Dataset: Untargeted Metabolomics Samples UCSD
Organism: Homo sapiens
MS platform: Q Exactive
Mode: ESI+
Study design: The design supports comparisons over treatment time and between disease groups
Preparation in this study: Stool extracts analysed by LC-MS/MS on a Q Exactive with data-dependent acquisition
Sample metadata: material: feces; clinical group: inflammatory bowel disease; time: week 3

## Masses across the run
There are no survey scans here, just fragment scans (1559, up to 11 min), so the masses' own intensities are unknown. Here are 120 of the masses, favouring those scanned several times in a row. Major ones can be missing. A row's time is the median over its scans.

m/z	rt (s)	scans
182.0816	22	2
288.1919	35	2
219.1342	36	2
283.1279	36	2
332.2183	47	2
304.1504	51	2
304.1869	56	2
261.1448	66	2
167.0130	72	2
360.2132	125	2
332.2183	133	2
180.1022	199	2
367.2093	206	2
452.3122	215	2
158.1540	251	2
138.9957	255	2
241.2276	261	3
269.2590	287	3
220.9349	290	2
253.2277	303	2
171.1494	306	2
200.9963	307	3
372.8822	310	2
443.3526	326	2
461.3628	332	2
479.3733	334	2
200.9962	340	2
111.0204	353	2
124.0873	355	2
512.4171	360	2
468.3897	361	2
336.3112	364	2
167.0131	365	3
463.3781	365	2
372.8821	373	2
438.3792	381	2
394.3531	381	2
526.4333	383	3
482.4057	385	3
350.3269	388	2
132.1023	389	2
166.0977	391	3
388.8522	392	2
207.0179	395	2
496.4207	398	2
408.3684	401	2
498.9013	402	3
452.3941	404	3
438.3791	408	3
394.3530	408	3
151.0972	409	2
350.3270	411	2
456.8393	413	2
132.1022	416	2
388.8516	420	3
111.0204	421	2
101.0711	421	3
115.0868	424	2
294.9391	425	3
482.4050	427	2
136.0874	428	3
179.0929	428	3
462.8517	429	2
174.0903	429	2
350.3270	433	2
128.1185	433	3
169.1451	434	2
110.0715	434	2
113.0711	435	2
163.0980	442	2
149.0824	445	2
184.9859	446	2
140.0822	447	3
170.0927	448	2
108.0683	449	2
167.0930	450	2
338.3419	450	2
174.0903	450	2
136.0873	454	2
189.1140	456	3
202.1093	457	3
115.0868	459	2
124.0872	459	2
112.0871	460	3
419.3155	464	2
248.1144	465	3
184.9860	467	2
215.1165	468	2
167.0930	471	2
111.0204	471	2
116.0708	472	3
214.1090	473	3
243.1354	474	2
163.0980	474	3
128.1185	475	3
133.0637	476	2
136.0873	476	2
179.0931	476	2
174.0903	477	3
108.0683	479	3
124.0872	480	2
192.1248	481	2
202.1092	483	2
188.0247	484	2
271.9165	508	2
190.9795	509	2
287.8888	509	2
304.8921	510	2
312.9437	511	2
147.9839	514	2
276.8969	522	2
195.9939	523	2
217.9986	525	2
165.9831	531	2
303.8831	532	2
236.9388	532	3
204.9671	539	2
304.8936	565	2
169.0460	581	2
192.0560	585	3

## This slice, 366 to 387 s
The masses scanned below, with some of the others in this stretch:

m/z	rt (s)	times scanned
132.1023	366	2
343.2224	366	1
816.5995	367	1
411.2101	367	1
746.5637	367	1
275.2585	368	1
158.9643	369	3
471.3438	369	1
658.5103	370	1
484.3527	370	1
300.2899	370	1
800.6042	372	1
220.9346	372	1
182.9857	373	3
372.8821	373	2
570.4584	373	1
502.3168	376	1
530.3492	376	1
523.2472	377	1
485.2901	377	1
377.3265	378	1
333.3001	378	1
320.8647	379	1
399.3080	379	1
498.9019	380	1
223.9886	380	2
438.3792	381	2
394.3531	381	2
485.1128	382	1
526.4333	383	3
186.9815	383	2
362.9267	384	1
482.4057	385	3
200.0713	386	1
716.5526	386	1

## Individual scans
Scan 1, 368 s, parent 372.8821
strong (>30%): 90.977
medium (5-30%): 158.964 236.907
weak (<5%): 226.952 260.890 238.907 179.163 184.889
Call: Likely inorganic or metal-containing ion. (p = 0.80)

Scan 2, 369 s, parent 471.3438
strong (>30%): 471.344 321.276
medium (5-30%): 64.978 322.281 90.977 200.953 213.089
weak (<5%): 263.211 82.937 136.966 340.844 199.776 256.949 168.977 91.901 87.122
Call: Tentative composition C28H48NaO4+. A better scan would help confirm this.

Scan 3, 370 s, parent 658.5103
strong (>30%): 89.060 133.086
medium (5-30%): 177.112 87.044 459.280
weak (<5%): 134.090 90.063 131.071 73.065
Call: Likely formula C33H68O11 ([M+NH4]+, ion C33H72NO11+). (p = 0.78). Likely class: Organooxygen compounds.
Ranked candidates for C33H68O11 [M+NH4]+: 0.23 C13-Alcohol-10-ethoxylate, CCCCCCCCCCCCCOCCOCCOCCOCCOCCOCCOCCOCCOCCOCCO; 0.20 CCCCCCCCCCCC(C)OCCOCCOCCOCCOCCOCCOCCOCCOCCOCCO; 0.05 CC(C)CCCCCCCCCCOCCOCCOCCOCCOCCOCCOCCOCCOCCOCCO; 0.52 other
Assigned peaks: m/z 87.044 C4H7O2+; m/z 89.060 C4H9O2+; m/z 133.086 C6H13O3+; m/z 177.112 C8H17O4+; m/z 459.280 C20H43O11+

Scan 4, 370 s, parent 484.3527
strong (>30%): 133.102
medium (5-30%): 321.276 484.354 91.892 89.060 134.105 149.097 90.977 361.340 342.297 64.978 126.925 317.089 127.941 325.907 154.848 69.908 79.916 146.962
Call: Small ions: 149.097 C10H13O+, 133.102 C10H13+, 89.060 C4H9O2+.

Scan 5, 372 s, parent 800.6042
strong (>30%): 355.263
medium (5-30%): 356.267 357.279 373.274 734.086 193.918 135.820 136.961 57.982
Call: Likely formula C48H78O8 ([M+NH4]+, ion C48H82NO8+). (p = 0.74). Likely class: Steroids and steroid derivatives. A better scan would help confirm this.
Ranked candidates for C48H78O8 [M+NH4]+: 0.15 CC(CCC(=O)O)C1CCC2C3C(O)CC4CC(OC(=O)CCC(C)C5CCC6C7C(O)CC8CC(O)CCC8(C)C7CC(O)C56C)CCC4(C)C3CCC12C; 0.08 CC(CCC(=O)OC1CCC2(C)C(C1)CC(O)C1C2CC(O)C2(C)C(C(C)CCC(=O)O)CCC12)C1CCC2C3C(O)CC4CC(O)CCC4(C)C3CCC12C; 0.03 CC(CCC(=O)OC1CCC2(C)C(C1)CC(O)C1C2CC(O)C2(C)C(C(C)CCC(=O)O)CCC12)C1CCC2C3CCC4CC(O)CCC4(C)C3CC(O)C12C; 0.74 other
Assigned peaks: m/z 355.263 C24H35O2+; m/z 357.279 C24H37O2+; m/z 373.274 C24H37O3+

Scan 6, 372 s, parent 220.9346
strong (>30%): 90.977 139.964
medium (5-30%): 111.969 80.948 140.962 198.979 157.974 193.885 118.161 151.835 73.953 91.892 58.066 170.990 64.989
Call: Likely inorganic or metal-containing ion. (p = 0.80)

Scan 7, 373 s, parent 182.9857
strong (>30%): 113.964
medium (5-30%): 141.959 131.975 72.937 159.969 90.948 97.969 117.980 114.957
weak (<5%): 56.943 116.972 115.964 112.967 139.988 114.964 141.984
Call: Likely inorganic or metal-containing ion. (p = 0.80)

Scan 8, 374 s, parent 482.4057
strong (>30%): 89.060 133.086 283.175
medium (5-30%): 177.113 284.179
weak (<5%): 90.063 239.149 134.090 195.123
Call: Likely formula C25H52O7 ([M+NH4]+, ion C25H56NO7+). (p = 0.88). Likely class: Organooxygen compounds.
Ranked candidates for C25H52O7 [M+NH4]+: 0.27 CCCCCCCCCCCCCOCCOCCOCCOCCOCCOCCO; 0.08 CCCCCCCCCCCC(C)OCCOCCOCCOCCOCCOCCO (in silico); 0.65 other
Assigned peaks: m/z 283.175 C12H27O7+

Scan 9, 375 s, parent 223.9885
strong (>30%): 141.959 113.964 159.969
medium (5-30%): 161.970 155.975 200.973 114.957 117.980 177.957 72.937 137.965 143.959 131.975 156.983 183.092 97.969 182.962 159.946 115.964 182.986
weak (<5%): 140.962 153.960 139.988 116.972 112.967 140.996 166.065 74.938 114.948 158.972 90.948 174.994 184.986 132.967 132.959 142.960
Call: Likely inorganic or metal-containing ion. (p = 0.80)

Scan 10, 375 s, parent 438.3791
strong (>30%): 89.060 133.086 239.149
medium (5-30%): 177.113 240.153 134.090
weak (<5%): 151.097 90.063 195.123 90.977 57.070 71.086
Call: Likely formula C23H48O6 ([M+NH4]+, ion C23H52NO6+). (p = 0.89). Likely class: Organooxygen compounds.
Ranked candidates for C23H48O6 [M+NH4]+: 0.20 2-[2-[2-[2-(2-tridecoxyethoxy)ethoxy]ethoxy]ethoxy]ethanol, CCCCCCCCCCCCCOCCOCCOCCOCCOCCO; 0.11 CCCCCCCCCCCC(C)OCCOCCOCCOCCOCCO (in silico); 0.69 other
Assigned peaks: m/z 151.097 C6H15O4+; m/z 239.149 C10H23O6+

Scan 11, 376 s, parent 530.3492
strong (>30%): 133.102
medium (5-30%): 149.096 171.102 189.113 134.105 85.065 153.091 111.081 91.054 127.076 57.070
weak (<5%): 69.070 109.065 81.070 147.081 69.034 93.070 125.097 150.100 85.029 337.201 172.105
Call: Likely formula C31H44O6 ([M+NH4]+, ion C31H48NO6+). (p = 0.90). Likely class: Benzene and substituted derivatives.
Assigned peaks: m/z 57.070 C4H9+; m/z 85.065 C5H9O+; m/z 91.054 C7H7+; m/z 111.081 C7H11O+; m/z 127.076 C7H11O2+; m/z 133.102 C10H13+; m/z 149.096 C10H13O+; m/z 153.091 C9H13O2+; m/z 171.102 C9H15O3+; m/z 189.113 C9H17O4+

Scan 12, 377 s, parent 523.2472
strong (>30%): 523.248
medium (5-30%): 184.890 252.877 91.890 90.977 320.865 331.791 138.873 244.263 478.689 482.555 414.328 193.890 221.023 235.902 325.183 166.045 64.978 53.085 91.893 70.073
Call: Tentative composition C29H40KO6+. This ion alone may not settle the call.

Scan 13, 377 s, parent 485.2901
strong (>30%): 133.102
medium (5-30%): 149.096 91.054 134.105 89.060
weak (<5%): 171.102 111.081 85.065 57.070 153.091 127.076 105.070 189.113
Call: C29H40O6, [M+H]+: CCCc1ccc(C2OC(C(O)CO)C3OC(c4ccc(CCC)cc4)OC(CCC)C3O2)cc1 or an isomer (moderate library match). (Benzenoids / Benzene and substituted derivatives).
Assigned peaks: m/z 91.054 C7H7+; m/z 105.070 C8H9+; m/z 111.081 C7H11O+; m/z 133.102 C10H13+; m/z 149.096 C10H13O+; m/z 153.091 C9H13O2+

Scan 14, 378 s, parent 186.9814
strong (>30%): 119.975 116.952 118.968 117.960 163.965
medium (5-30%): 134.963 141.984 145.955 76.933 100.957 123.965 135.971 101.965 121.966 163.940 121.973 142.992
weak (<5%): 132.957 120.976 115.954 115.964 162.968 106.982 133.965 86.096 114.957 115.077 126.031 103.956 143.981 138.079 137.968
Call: Likely inorganic or metal-containing ion. (p = 0.80)

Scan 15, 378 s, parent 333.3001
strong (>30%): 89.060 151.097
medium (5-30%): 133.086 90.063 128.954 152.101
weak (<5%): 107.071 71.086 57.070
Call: Likely 2-[2-(2-tridecoxyethoxy)ethoxy]ethanol, CCCCCCCCCCCCCOCCOCCOCCO or a close isomer (C19H40O4, [M+H]+). (p = 0.70). Likely class: Organooxygen compounds.
Assigned peaks: m/z 151.097 C6H15O4+

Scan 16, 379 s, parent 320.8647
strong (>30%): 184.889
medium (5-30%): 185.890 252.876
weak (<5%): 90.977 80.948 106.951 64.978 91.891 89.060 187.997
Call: Likely inorganic or metal-containing ion. (p = 0.80)

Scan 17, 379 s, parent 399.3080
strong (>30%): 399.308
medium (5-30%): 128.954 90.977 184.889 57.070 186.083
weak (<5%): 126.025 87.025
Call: Ion formula C21H44NaO5+; adduct and structure open. This ion alone may not settle the call.

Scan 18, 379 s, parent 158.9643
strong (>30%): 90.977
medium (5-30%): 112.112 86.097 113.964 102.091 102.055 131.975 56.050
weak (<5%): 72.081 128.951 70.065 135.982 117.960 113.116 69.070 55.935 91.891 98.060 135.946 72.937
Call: Likely salt cluster ion. A better scan would help confirm this. (p = 0.78)

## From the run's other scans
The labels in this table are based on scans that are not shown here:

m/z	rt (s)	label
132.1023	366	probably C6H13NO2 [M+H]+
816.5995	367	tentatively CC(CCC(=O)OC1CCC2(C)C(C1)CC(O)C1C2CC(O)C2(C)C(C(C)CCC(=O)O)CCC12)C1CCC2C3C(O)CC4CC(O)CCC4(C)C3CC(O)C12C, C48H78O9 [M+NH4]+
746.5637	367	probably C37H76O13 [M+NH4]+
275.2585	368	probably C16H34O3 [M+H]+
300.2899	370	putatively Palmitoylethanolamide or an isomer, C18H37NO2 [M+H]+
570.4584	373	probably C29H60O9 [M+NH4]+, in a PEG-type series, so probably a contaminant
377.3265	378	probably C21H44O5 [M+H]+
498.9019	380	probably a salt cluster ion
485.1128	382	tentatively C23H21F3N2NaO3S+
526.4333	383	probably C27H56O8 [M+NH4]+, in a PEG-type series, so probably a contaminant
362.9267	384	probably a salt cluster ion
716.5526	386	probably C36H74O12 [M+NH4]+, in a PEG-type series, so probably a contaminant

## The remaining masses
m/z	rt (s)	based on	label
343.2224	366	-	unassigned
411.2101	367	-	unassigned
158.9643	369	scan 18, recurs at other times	probably a salt cluster ion (perhaps background, or a peak's tail)
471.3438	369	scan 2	tentatively C28H48NaO4+
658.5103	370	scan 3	probably C33H68O11 [M+NH4]+
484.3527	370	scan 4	unassigned
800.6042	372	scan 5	probably C48H78O8 [M+NH4]+
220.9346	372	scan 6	probably an inorganic or metal-containing ion
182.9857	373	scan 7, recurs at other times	probably an inorganic or metal-containing ion (perhaps background, or a peak's tail)
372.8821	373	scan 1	probably an inorganic or metal-containing ion
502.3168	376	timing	probably [M+NH4]+ of the molecule that gives 485.2901 (C29H40O6)
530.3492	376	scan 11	probably C31H44O6 [M+NH4]+
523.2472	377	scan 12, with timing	probably [M+K]+ of the molecule that gives 485.2901 (C29H40O6)
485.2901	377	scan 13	tentatively CCCc1ccc(C2OC(C(O)CO)C3OC(c4ccc(CCC)cc4)OC(CCC)C3O2)cc1 or an isomer, C29H40O6 [M+H]+
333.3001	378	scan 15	likely 2-[2-(2-tridecoxyethoxy)ethoxy]ethanol or an isomer, C19H40O4 [M+H]+, usually a lab contaminant
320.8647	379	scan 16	probably an inorganic or metal-containing ion
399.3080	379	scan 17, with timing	probably [M+Na]+ of the molecule that gives 377.3265 (C21H44O5)
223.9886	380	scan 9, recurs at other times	probably an inorganic or metal-containing ion (perhaps background, or a peak's tail)
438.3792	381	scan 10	probably C23H48O6 [M+NH4]+, in a PEG-type series, so probably a contaminant
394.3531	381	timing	probably [M+NH4]+ of the molecule that gives 377.3265 (C21H44O5)
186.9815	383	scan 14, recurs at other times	probably an inorganic or metal-containing ion (perhaps background, or a peak's tail)
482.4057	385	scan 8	probably C25H52O7 [M+NH4]+, in a PEG-type series, so probably a contaminant
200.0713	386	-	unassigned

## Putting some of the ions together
- At 377 s, 3 masses probably come from one molecule, tentatively CCCc1ccc(C2OC(C(O)CO)C3OC(c4ccc(CCC)cc4)OC(CCC)C3O2)cc1 or an isomer (C29H40O6): 485.2901 [M+H]+, 502.3168 [M+NH4]+ and 523.2472 [M+K]+.
- At 378 s, 3 masses probably come from one molecule, C21H44O5: 377.3265 [M+H]+, 399.3080 [M+Na]+ and 394.3531 [M+NH4]+.